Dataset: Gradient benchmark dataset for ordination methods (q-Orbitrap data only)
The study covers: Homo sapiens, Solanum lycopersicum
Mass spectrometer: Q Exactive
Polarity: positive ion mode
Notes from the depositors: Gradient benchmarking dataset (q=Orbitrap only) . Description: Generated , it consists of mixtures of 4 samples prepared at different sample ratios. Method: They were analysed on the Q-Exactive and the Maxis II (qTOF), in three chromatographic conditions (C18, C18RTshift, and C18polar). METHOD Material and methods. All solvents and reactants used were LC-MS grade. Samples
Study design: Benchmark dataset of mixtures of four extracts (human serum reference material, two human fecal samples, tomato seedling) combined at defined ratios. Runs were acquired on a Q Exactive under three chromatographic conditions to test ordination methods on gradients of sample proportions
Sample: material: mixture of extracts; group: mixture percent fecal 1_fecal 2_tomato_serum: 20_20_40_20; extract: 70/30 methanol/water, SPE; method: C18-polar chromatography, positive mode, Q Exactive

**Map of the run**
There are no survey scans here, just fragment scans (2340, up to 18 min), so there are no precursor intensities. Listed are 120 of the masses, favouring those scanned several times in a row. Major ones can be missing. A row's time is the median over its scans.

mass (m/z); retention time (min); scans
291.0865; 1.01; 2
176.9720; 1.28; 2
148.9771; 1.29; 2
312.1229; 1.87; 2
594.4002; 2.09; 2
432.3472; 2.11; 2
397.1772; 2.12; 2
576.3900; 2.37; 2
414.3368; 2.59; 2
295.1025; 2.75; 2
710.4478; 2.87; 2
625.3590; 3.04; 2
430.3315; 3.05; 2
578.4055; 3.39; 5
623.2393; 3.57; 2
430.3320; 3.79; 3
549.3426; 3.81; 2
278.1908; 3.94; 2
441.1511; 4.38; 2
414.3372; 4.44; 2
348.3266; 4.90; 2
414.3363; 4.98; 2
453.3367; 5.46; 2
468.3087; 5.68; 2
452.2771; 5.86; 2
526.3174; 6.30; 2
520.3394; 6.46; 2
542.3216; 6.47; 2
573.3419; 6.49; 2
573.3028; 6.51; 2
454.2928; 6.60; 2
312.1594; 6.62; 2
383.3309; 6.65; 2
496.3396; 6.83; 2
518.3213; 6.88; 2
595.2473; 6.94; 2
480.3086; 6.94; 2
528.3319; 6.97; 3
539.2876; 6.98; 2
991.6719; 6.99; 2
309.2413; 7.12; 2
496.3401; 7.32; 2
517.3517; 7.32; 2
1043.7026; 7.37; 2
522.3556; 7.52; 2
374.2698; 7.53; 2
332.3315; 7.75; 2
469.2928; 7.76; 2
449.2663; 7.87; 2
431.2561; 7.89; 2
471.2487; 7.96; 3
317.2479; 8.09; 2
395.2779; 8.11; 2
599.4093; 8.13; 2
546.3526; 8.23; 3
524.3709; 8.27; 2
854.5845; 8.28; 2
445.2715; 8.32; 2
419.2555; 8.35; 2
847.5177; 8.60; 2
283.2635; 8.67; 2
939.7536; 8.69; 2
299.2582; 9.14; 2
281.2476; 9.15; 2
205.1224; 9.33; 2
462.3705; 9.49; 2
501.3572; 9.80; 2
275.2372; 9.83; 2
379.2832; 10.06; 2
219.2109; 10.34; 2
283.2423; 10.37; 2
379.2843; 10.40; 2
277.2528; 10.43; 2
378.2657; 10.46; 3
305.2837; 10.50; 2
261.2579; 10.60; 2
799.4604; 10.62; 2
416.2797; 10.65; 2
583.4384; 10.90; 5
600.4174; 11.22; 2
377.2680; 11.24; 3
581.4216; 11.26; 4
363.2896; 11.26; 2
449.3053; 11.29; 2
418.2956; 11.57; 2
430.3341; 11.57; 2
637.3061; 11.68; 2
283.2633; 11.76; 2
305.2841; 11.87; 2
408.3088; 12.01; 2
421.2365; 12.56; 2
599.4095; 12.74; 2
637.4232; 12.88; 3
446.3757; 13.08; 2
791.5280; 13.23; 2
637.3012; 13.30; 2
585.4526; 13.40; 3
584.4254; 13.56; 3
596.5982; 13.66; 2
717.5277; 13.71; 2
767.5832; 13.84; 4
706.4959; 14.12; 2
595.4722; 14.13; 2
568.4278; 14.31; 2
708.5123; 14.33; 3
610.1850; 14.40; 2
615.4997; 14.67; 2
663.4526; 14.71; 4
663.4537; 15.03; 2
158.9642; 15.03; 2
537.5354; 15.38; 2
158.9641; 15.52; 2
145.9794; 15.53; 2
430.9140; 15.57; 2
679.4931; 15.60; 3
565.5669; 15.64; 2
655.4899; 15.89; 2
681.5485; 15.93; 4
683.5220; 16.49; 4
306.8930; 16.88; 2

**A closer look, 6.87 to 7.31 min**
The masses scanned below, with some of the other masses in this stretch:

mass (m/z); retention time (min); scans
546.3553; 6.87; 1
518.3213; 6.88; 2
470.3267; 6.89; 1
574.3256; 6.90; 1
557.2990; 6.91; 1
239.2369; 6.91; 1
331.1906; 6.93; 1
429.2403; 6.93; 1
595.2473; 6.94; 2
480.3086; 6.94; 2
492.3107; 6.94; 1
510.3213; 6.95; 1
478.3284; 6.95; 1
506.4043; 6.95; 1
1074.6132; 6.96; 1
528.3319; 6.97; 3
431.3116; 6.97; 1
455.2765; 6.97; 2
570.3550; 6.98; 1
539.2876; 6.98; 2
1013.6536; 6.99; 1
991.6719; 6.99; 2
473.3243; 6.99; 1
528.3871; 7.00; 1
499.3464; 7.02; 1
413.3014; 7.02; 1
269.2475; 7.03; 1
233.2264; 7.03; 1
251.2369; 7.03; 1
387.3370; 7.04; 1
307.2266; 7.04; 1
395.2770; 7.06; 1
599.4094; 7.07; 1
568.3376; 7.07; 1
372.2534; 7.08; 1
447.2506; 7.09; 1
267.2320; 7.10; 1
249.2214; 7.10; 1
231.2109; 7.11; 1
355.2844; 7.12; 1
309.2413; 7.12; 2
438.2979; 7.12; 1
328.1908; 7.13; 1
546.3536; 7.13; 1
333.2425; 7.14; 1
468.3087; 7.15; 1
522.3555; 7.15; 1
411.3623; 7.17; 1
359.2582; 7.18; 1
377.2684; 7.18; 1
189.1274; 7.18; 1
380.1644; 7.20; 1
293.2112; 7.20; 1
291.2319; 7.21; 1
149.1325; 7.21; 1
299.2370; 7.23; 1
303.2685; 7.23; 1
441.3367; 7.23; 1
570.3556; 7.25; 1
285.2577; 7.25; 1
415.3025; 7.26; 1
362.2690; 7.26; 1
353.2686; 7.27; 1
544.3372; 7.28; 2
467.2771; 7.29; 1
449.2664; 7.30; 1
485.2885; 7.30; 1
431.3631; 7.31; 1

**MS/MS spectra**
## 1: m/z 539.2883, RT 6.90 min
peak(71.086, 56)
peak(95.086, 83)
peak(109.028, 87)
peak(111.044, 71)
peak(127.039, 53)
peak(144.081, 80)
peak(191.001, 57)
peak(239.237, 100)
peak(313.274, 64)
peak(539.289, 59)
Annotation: Ion formula probably C25H47O10S+. Confidence 0.51.
Peak assignments:
539.289 C25H47O10S+ (precursor)
313.274 C19H37O3+
239.237 C16H31O+
191.001 C6H7O5S+
127.039 C6H7O3+
111.044 C6H7O2+
109.028 C6H5O2+
95.086 C7H11+
71.086 C5H11+

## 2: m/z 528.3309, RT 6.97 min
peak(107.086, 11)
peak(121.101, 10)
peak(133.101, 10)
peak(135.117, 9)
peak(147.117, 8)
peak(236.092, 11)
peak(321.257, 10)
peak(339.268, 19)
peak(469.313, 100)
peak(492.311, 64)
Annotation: Ion C31H46NO6+, likely [M+H]+ of C31H45NO6; structure open. Confidence 0.85. Likely class: Steroids and steroid derivatives.
Possible structures for C31H45NO6 [M+H]+ (probability):
CC(CCC(=O)Nc1ccc(O)c(C(=O)O)c1)C1CCC2C3CCC4CC(O)CCC4(C)C3CC(O)C12C (in silico) (15%)
CC(CCC(=O)Nc1ccc(O)c(C(=O)O)c1)C1CCC2C3C(O)CC4CC(O)CCC4(C)C3CCC12C (6%)
other (79%)
Peak assignments:
492.311 C31H42NO4+ (loss of 2 H2O)
339.268 C24H35O+
321.257 C24H33+
236.092 C12H14NO4+
147.117 C11H15+
133.101 C10H13+
107.086 C8H11+

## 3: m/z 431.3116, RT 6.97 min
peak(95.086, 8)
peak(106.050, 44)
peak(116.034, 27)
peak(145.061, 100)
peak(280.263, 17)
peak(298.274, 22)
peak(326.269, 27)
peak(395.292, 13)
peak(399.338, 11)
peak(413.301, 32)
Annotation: Ion C22H43N2O6+, likely [M+H]+ of C22H42N2O6; structure open. Confidence 0.97.
Peak assignments:
413.301 C22H41N2O5+ (loss of H2O)
395.292 C22H39N2O4+ (loss of 2 H2O)
326.269 C19H36NO3+
298.274 C18H36NO2+
280.263 C18H34NO+
145.061 C5H9N2O3+
116.034 C4H6NO3+
106.050 C3H8NO3+
95.086 C7H11+

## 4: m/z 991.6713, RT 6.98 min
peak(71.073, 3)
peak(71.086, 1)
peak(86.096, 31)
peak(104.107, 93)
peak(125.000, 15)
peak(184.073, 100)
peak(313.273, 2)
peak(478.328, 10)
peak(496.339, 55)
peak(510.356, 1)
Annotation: The ion is C48H101N2O14P2+. Confidence 0.98. Likely class: Glycerophospholipids.
Peak assignments:
496.339 C24H51NO7P+
478.328 C24H49NO6P+
184.073 C5H15NO4P+
125.000 C2H6O4P+
104.107 C5H14NO+
86.096 C5H12N+

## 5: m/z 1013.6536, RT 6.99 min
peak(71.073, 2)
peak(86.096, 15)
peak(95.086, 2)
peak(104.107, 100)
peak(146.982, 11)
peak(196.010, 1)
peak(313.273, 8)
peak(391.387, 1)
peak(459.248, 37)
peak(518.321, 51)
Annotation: The ion is C48H100N2NaO14P2+. Confidence 0.99.
Peak assignments:
518.321 C24H50NNaO7P+
146.982 C2H5NaO4P+
104.107 C5H14NO+
86.096 C5H12N+

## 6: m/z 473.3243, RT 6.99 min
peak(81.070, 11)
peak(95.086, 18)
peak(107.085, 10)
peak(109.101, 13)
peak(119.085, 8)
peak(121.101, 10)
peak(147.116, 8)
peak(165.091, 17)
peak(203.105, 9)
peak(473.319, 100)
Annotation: Low-mass fragments fit 109.101 C8H13+, 107.085 C8H11+, 95.086 C7H11+, 81.070 C6H9+.

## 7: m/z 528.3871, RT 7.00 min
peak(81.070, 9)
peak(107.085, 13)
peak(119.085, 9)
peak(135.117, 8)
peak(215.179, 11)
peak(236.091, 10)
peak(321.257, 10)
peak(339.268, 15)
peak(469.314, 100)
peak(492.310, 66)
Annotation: Losses from the precursor: C3H9N to 469.314. Low-mass fragments fit 119.085 C9H11+, 107.085 C8H11+, 81.070 C6H9+.

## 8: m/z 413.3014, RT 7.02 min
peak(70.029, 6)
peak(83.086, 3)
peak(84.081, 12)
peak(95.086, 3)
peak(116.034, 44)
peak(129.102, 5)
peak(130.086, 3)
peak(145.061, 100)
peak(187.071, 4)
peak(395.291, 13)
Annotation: The ion is C22H41N2O5+. Confidence 0.99.
Peak assignments:
395.291 C22H39N2O4+ (loss of H2O)
187.071 C7H11N2O4+
145.061 C5H9N2O3+
129.102 C6H13N2O+
116.034 C4H6NO3+
84.081 C5H10N+
70.029 C3H4NO+

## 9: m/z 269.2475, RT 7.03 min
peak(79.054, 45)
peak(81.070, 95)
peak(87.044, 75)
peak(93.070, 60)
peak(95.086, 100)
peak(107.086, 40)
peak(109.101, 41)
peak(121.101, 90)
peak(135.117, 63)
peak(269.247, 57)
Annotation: The ion is C17H33O2+. Confidence 1.00.
Peak assignments:
269.247 C17H33O2+ (precursor)
109.101 C8H13+
107.086 C8H11+
95.086 C7H11+
93.070 C7H9+
87.044 C4H7O2+
81.070 C6H9+
79.054 C6H7+

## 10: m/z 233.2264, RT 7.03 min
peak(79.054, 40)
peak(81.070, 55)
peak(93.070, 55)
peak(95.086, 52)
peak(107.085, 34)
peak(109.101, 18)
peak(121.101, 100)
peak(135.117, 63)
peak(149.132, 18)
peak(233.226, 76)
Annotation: The ion is C17H29+. Confidence 1.00.
Peak assignments:
233.226 C17H29+ (precursor)
149.132 C11H17+ (loss of C6H12)
109.101 C8H13+
107.085 C8H11+
95.086 C7H11+
93.070 C7H9+
81.070 C6H9+
79.054 C6H7+

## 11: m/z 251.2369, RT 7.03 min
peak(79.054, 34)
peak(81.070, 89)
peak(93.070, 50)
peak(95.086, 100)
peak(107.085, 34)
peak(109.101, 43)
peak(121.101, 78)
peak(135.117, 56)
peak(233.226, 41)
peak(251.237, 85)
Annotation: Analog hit: FA 14:1 | [M+H-H2O]+ | delta +42.0470 | +C3H6. Ion formula C17H31O+. Reads as C3H6 more (longer chain). The formula is firmer than the structure.
Peak assignments:
251.237 C17H31O+ (precursor)
233.226 C17H29+ (loss of H2O)
109.101 C8H13+
107.085 C8H11+
95.086 C7H11+
93.070 C7H9+
81.070 C6H9+
79.054 C6H7+

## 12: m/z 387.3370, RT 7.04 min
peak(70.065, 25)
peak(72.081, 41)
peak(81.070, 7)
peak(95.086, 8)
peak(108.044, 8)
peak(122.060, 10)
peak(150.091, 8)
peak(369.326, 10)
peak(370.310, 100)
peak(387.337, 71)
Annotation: The ion is C25H43N2O+. Confidence 0.98.
Peak assignments:
387.337 C25H43N2O+ (precursor)
370.310 C25H40NO+ (loss of NH3)
369.326 C25H41N2+ (loss of H2O)
150.091 C9H12NO+
122.060 C7H8NO+
108.044 C6H6NO+
95.086 C7H11+
81.070 C6H9+
72.081 C4H10N+
70.065 C4H8N+

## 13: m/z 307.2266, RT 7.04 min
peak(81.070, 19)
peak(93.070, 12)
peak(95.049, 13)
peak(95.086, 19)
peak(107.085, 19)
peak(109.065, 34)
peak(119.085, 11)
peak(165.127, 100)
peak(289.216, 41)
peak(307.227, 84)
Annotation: The ion is C19H31O3+. Confidence 1.00.
Possible structures for C19H30O3 [M+H]+ (probability):
9-(3-methyl-5-pentylfuran-2-yl)non-8-enoic acid, CCCCCc1cc(C)c(C=CCCCCCCC(=O)O)o1 (17%)
other (83%)
Peak assignments:
307.227 C19H31O3+ (precursor)
289.216 C19H29O2+ (loss of H2O)
165.127 C11H17O+
119.085 C9H11+
109.065 C7H9O+
107.085 C8H11+
95.086 C7H11+
95.049 C6H7O+
93.070 C7H9+
81.070 C6H9+

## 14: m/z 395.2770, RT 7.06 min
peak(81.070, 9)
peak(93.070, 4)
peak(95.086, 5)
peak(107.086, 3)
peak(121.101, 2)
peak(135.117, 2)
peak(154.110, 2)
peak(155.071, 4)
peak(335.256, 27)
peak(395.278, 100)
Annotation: Losses from the precursor: C2H4O2 to 335.256. Low-mass fragments fit 155.071 C8H11O3+, 107.086 C8H11+, 95.086 C7H11+, 93.070 C7H9+, 81.070 C6H9+. Tentative formulas, best first: C21H40NaO5+ 0.10.

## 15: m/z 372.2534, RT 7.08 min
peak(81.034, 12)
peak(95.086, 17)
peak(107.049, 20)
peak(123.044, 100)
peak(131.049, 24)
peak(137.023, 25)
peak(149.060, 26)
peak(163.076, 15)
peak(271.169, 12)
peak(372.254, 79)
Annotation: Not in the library, but it fragments like guineensine (CC(C)CNC(=O)C=CC=CCCCCCCC=Cc1ccc2c(c1)OCO2) offset by -12.0000 = -C. That gives C23H33NO3 ([M+H]+). Treat the relationship as a lead only.
Peak assignments:
372.254 C23H34NO3+ (precursor)
271.169 C18H23O2+
163.076 C10H11O2+
149.060 C9H9O2+
131.049 C9H7O+
123.044 C7H7O2+
107.049 C7H7O+
95.086 C7H11+
81.034 C5H5O+

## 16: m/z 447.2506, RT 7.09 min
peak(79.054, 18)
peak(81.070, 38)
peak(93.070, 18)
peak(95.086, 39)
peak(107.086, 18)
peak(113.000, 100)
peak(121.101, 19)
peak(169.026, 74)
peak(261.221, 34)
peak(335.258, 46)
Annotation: Ion C22H40O7P+, likely [M+H]+ of C22H39O7P; structure open. Confidence 0.98.
Possible structures for C22H39O7P [M+H]+ (probability):
CCC=CCC=CCC=CCCCCCCCC(=O)OCC(O)COP(=O)(O)OC (in silico) (11%)
CCC=CCC=CCC=CCCCCCCCC(=O)OC(CO)COP(=O)(O)OC (in silico) (4%)
other (85%)
Peak assignments:
335.258 C21H35O3+
261.221 C18H29O+
169.026 C4H10O5P+
113.000 CH6O4P+
107.086 C8H11+
95.086 C7H11+
93.070 C7H9+
81.070 C6H9+
79.054 C6H7+

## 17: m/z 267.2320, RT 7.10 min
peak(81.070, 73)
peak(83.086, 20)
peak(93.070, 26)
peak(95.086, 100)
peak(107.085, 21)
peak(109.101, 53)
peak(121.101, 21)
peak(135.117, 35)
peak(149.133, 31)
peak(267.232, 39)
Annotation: The ion is C17H31O2+. Confidence 0.99.
Peak assignments:
267.232 C17H31O2+ (precursor)
149.133 C11H17+
109.101 C8H13+
107.085 C8H11+
95.086 C7H11+
93.070 C7H9+
83.086 C6H11+
81.070 C6H9+

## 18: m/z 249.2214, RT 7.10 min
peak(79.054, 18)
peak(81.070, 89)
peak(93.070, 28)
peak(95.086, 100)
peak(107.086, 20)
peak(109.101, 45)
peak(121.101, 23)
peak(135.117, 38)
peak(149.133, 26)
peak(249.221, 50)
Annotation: The ion is C17H29O+. Confidence 1.00.
Peak assignments:
249.221 C17H29O+ (precursor)
149.133 C11H17+
109.101 C8H13+
107.086 C8H11+
95.086 C7H11+
93.070 C7H9+
81.070 C6H9+
79.054 C6H7+

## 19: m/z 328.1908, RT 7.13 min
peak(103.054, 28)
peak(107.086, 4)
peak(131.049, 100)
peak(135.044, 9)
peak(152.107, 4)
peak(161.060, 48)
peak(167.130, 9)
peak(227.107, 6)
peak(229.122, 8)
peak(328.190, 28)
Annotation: The ion is C20H26NO3+. Confidence 1.00.
Peak assignments:
328.190 C20H26NO3+ (precursor)
229.122 C15H17O2+ (loss of C5H9NO)
227.107 C15H15O2+
161.060 C10H9O2+
135.044 C8H7O2+
131.049 C9H7O+
107.086 C8H11+
103.054 C8H7+

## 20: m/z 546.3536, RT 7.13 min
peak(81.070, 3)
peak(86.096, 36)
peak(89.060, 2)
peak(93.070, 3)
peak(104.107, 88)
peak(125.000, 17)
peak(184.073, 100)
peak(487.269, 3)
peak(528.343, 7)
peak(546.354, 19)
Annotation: Probably LPC 20:3, C28H52NO7P, as [M+H]+. Confidence 0.78.
Peak assignments:
546.354 C28H53NO7P+ (precursor)
184.073 C5H15NO4P+
125.000 C2H6O4P+
104.107 C5H14NO+
86.096 C5H12N+

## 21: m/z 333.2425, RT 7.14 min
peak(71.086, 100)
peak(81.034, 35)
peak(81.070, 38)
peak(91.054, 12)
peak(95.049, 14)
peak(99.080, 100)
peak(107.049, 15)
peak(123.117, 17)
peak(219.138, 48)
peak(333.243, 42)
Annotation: The ion is C21H33O3+. Confidence 0.98.
Peak assignments:
333.243 C21H33O3+ (precursor)
219.138 C14H19O2+
123.117 C9H15+
107.049 C7H7O+
99.080 C6H11O+
95.049 C6H7O+
91.054 C7H7+
81.070 C6H9+
81.034 C5H5O+
71.086 C5H11+

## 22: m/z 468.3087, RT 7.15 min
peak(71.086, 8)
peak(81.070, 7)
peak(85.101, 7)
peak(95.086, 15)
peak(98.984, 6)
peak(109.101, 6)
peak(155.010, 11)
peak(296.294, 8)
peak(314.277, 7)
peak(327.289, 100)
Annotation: [M+H]+ of LPE 17:0, C22H46NO7P (rule-based lipid annotation).
Peak assignments:
327.289 C20H39O3+
296.294 C19H38NO+
155.010 C3H8O5P+
109.101 C8H13+
98.984 H4O4P+
95.086 C7H11+
85.101 C6H13+
81.070 C6H9+
71.086 C5H11+

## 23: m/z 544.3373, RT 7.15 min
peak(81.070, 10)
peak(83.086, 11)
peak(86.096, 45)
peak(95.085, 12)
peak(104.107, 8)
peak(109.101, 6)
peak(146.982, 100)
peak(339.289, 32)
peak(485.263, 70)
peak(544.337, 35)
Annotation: Probably LPC 18:1, C26H52NO7P, as [M+Na]+. Confidence 0.89.
Peak assignments:
544.337 C26H52NNaO7P+ (precursor)
485.263 C23H43NaO7P+ (loss of C3H9N)
339.289 C21H39O3+
146.982 C2H5NaO4P+
109.101 C8H13+
104.107 C5H14NO+
95.085 C7H11+
86.096 C5H12N+
83.086 C6H11+
81.070 C6H9+

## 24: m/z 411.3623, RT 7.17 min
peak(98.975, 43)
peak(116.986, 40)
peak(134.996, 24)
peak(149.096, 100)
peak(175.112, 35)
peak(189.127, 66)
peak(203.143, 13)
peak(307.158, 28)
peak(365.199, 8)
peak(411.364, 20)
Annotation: Tentatively CC(C)=CCCC(C)CCCC(C)=CCCC1(C)CCc2cc(C)c(C)c(C)c2O1 or a related isomer (C29H46O, [M+H]+). Confidence 0.50. Likely class: Prenol lipids. A better scan would help confirm this.
Possible structures (probability):
CC(C)=CCCC(C)CCCC(C)=CCCC1(C)CCc2cc(C)c(C)c(C)c2O1 as [M+H]+ (8%)
CC(C)=CCCC(C)CCCC(C)CCCC1(C)CCc2c(C)c(O)c(C)c(C)c2O1 as [M+H-H2O]+ (5%)
other (87%)
Peak assignments:
411.364 C29H47O+ (precursor)
203.143 C14H19O+
189.127 C13H17O+
175.112 C12H15O+
149.096 C10H13O+

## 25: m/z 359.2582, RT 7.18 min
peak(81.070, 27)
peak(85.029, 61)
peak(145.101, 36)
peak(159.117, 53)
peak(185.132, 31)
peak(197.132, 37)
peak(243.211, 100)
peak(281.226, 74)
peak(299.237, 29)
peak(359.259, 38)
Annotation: The ion is C23H35O3+. Confidence 1.00.
Peak assignments:
359.259 C23H35O3+ (precursor)
299.237 C21H31O+ (loss of C2H4O2)
281.226 C21H29+ (loss of C2H6O3)
243.211 C18H27+
197.132 C15H17+
185.132 C14H17+
159.117 C12H15+
145.101 C11H13+
85.029 C4H5O2+
81.070 C6H9+

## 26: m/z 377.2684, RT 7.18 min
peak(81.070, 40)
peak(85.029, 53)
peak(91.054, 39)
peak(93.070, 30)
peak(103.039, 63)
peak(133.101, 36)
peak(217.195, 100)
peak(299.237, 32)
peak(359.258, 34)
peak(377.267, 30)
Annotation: Ion formula probably C23H37O4+. May be an in-source fragment. Confidence 0.84.
Peak assignments:
377.267 C23H37O4+ (precursor)
359.258 C23H35O3+ (loss of H2O)
299.237 C21H31O+ (loss of C2H6O3)
217.195 C16H25+
133.101 C10H13+
103.039 C4H7O3+
93.070 C7H9+
91.054 C7H7+
85.029 C4H5O2+
81.070 C6H9+

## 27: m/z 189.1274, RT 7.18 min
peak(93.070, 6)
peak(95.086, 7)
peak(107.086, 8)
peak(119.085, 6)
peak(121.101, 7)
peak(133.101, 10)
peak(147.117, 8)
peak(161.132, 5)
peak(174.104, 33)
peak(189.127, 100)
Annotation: The ion is C13H17O+. Confidence 0.99.
Peak assignments:
189.127 C13H17O+ (precursor)
174.104 C12H14O+•
161.132 C12H17+ (loss of CO)
147.117 C11H15+ (loss of C2H2O)
133.101 C10H13+ (loss of C3H4O)
119.085 C9H11+ (loss of C4H6O)
107.086 C8H11+ (loss of C5H6O)
95.086 C7H11+ (loss of C6H6O)
93.070 C7H9+ (loss of C6H8O)

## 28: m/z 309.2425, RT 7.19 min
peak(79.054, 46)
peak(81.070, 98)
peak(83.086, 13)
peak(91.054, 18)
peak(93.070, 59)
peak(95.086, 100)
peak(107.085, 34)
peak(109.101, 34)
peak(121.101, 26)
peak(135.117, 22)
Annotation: Level 3: related to the [M+H-H2O]+ ion of Avocadene 1-acetate, C=CCCCCCCCCCCCC(O)CC(O)COC(C)=O, with -H2 (-2.0157 Da). Ion formula C19H33O3+. Treat the relationship as a lead only.
Peak assignments:
109.101 C8H13+
107.085 C8H11+
95.086 C7H11+
93.070 C7H9+
91.054 C7H7+
83.086 C6H11+
81.070 C6H9+
79.054 C6H7+

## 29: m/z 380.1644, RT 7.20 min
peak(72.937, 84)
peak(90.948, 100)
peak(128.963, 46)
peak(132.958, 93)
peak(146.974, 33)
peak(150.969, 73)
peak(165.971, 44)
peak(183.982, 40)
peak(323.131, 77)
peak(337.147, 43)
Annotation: Likely iron adduct ion: FeC16H35NO3Cl+. Confidence 0.84.

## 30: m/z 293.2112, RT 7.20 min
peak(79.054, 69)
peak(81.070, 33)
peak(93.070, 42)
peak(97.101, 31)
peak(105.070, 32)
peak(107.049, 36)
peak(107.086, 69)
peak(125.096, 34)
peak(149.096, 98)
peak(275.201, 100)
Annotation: The ion is C18H29O3+. Confidence 1.00.
Peak assignments:
275.201 C18H27O2+ (loss of H2O)
149.096 C10H13O+
125.096 C8H13O+
107.086 C8H11+
107.049 C7H7O+
105.070 C8H9+
97.101 C7H13+
93.070 C7H9+
81.070 C6H9+
79.054 C6H7+

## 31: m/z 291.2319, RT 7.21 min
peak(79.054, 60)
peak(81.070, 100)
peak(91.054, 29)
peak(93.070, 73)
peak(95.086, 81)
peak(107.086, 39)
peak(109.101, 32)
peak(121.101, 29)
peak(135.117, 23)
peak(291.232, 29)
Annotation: The ion is C19H31O2+. Confidence 1.00. Likely class: Fatty Acyls.
Peak assignments:
291.232 C19H31O2+ (precursor)
109.101 C8H13+
107.086 C8H11+
95.086 C7H11+
93.070 C7H9+
91.054 C7H7+
81.070 C6H9+
79.054 C6H7+

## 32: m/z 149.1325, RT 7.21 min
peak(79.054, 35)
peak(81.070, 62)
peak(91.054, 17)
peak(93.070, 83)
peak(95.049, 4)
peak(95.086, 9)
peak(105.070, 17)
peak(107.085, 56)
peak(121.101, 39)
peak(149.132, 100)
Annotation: The ion is C11H17+. May be an in-source fragment. Confidence 1.00.
Peak assignments:
149.132 C11H17+ (precursor)
107.085 C8H11+ (loss of C3H6)
105.070 C8H9+ (loss of C3H8)
95.086 C7H11+ (loss of C4H6)
93.070 C7H9+ (loss of C4H8)
91.054 C7H7+ (loss of C4H10)
81.070 C6H9+ (loss of C5H8)
79.054 C6H7+ (loss of C5H10)

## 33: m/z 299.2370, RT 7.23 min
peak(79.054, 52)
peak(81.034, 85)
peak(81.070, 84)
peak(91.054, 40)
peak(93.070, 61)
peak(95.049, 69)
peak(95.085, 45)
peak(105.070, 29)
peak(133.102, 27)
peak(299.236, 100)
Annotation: The ion is C21H31O+. Confidence 0.99.
Peak assignments:
299.236 C21H31O+ (precursor)
133.102 C10H13+
105.070 C8H9+
95.085 C7H11+
95.049 C6H7O+
93.070 C7H9+
91.054 C7H7+
81.070 C6H9+
81.034 C5H5O+
79.054 C6H7+

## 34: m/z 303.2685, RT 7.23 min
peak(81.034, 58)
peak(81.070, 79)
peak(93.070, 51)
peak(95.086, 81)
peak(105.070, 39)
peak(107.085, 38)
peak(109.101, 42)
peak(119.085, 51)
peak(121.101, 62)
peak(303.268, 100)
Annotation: The ion is C21H35O+. Confidence 1.00.
Peak assignments:
303.268 C21H35O+ (precursor)
119.085 C9H11+
109.101 C8H13+
107.085 C8H11+
105.070 C8H9+
95.086 C7H11+
93.070 C7H9+
81.070 C6H9+
81.034 C5H5O+

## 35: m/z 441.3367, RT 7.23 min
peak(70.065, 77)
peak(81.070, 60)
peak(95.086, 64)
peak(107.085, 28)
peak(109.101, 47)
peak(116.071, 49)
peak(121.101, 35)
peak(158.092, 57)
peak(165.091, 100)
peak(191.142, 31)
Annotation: Low-mass fragments fit 165.091 C10H13O2+, 158.092 C6H12N3O2+, 116.071 C5H10NO2+, 109.101 C8H13+, 107.085 C8H11+, 95.086 C7H11+, 81.070 C6H9+, 70.065 C4H8N+.

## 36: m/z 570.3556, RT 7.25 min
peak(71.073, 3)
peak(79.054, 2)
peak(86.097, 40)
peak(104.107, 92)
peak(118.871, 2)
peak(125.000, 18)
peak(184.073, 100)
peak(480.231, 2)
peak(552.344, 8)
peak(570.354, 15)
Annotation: Level 3: LPC 22:5 | C30H52NO7P | [M+H]+. Double-bond position and branching are not determined.
Peak assignments:
570.354 C30H53NO7P+ (precursor)
552.344 C30H51NO6P+ (loss of H2O)
184.073 C5H15NO4P+
125.000 C2H6O4P+
104.107 C5H14NO+
86.097 C5H12N+

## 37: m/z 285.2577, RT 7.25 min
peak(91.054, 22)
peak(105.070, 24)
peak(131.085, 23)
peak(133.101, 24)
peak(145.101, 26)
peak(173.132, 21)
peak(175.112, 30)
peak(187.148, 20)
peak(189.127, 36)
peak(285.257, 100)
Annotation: The ion is C21H33+. Confidence 1.00.
Peak assignments:
285.257 C21H33+ (precursor)
187.148 C14H19+ (loss of C7H14)
173.132 C13H17+
145.101 C11H13+
133.101 C10H13+
131.085 C10H11+
105.070 C8H9+
91.054 C7H7+

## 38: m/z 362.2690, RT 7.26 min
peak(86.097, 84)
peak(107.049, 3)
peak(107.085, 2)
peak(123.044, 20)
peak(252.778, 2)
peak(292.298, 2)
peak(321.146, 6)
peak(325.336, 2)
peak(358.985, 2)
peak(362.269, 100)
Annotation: Ion C22H36NO3+, likely [M+H]+ of C22H35NO3; structure open. Confidence 0.87.
Possible structures for C22H35NO3 [M+H]+ (probability):
O=C(CCCCCCCCCCc1ccc(O)c(O)c1)N1CCCCC1 (in silico) (21%)
other (79%)
Peak assignments:
362.269 C22H36NO3+ (precursor)
123.044 C7H7O2+
86.097 C5H12N+

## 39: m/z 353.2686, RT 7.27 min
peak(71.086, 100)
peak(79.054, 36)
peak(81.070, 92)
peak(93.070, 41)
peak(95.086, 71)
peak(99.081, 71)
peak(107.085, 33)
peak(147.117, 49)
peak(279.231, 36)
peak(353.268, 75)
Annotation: The ion is C21H37O4+. Confidence 1.00.
Peak assignments:
353.268 C21H37O4+ (precursor)
279.231 C18H31O2+ (loss of C3H6O2)
147.117 C11H15+
107.085 C8H11+
99.081 C6H11O+
95.086 C7H11+
93.070 C7H9+
81.070 C6H9+
79.054 C6H7+
71.086 C5H11+

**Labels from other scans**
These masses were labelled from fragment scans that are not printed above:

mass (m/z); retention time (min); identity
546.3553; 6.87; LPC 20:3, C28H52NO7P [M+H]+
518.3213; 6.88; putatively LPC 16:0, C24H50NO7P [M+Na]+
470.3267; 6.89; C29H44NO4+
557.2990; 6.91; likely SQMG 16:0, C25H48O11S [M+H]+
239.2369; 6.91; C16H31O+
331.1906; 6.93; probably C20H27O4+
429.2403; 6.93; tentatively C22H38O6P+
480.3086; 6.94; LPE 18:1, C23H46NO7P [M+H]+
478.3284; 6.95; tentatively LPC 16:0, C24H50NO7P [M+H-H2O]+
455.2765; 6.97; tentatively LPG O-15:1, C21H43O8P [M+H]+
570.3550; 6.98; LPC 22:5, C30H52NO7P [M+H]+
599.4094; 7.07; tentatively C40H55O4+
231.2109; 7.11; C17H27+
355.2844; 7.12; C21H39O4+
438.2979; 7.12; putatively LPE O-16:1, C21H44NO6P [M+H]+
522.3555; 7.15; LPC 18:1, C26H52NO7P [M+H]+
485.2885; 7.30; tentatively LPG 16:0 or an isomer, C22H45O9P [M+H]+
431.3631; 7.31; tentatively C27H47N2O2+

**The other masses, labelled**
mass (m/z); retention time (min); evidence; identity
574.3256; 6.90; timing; probably [M+NH4]+ of the molecule that gives 557.2990 (likely SQMG 16:0)
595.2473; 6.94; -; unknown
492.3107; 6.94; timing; probably [M+H-2H2O]+ of the molecule that gives 528.3319 (C31H45NO6)
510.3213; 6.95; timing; probably [M+H-H2O]+ of the molecule that gives 528.3319 (C31H45NO6)
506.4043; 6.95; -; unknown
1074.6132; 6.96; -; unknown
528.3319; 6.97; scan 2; probably C31H45NO6 [M+H]+
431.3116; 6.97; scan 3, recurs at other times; probably C22H42N2O6 [M+H]+ (perhaps background, or a peak's tail)
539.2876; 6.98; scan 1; tentatively C25H47O10S+
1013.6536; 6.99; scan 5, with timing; probably [2M+Na]+ of the molecule that gives 478.3284 (tentatively LPC 16:0)
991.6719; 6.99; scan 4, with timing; probably [2M+H]+ of the molecule that gives 478.3284 (tentatively LPC 16:0)
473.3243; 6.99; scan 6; unknown
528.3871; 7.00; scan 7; unknown
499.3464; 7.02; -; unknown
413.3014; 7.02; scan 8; C22H41N2O5+
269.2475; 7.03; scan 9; C17H33O2+
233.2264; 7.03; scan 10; C17H29+
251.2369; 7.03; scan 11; C17H31O+
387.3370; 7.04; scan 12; C25H43N2O+
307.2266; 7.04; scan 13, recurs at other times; C19H31O3+ (perhaps background, or a peak's tail)
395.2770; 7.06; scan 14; unknown
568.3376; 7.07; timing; probably [M+Na]+ of the molecule that gives 546.3536 (likely LPC 20:3)
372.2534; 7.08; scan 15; probably C23H33NO3 [M+H]+
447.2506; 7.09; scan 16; probably C22H39O7P [M+H]+
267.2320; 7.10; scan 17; C17H31O2+
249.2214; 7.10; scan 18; C17H29O+
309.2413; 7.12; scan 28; C19H33O3+
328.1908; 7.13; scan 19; C20H26NO3+
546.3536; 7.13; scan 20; likely LPC 20:3, C28H52NO7P [M+H]+
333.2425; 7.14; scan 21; C21H33O3+
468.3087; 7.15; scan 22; LPE 17:0, C22H46NO7P [M+H]+
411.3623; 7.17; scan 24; tentatively CC(C)=CCCC(C)CCCC(C)=CCCC1(C)CCc2cc(C)c(C)c(C)c2O1 or an isomer, C29H46O [M+H]+
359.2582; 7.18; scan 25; C23H35O3+
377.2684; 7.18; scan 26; tentatively C23H37O4+
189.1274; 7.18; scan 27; C13H17O+
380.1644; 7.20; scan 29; probably an iron adduct ion
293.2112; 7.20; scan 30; C18H29O3+
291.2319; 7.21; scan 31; C19H31O2+
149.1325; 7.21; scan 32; C11H17+
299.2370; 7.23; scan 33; C21H31O+
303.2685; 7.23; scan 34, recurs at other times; C21H35O+ (perhaps background, or a peak's tail)
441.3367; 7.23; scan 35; unknown
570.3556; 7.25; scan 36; LPC 22:5, C30H52NO7P [M+H]+
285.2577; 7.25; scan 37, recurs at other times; C21H33+ (perhaps background, or a peak's tail)
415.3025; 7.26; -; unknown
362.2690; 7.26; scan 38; probably C22H35NO3 [M+H]+
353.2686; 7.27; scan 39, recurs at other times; C21H37O4+ (perhaps background, or a peak's tail)
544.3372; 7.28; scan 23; likely LPC 18:1, C26H52NO7P [M+Na]+
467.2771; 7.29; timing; probably [M+H-H2O]+ of the molecule that gives 485.2885 (tentatively LPG 16:0 or an isomer)
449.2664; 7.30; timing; probably [M+H-2H2O]+ of the molecule that gives 485.2885 (tentatively LPG 16:0 or an isomer)

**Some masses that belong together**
- At 6.91 min, 2 masses probably come from one molecule, likely SQMG 16:0 (C25H48O11S): 557.2990 [M+H]+ and 574.3256 [M+NH4]+.
- At 6.95 min, 3 masses probably come from one molecule, tentatively LPC 16:0 (C24H50NO7P): 478.3284 [M+H-H2O]+, 991.6719 [2M+H]+ and 1013.6536 [2M+Na]+.
- At 6.97 min, 3 masses probably come from one molecule, C31H45NO6: 528.3319 [M+H]+, 510.3213 [M+H-H2O]+ and 492.3107 [M+H-2H2O]+.
- At 7.13 min, 2 masses probably come from one molecule, likely LPC 20:3 (C28H52NO7P): 546.3536 [M+H]+ and 568.3376 [M+Na]+.
- At 7.30 min, 3 masses probably come from one molecule, tentatively LPG 16:0 or an isomer (C22H45O9P): 485.2885 [M+H]+, 467.2771 [M+H-H2O]+ and 449.2664 [M+H-2H2O]+.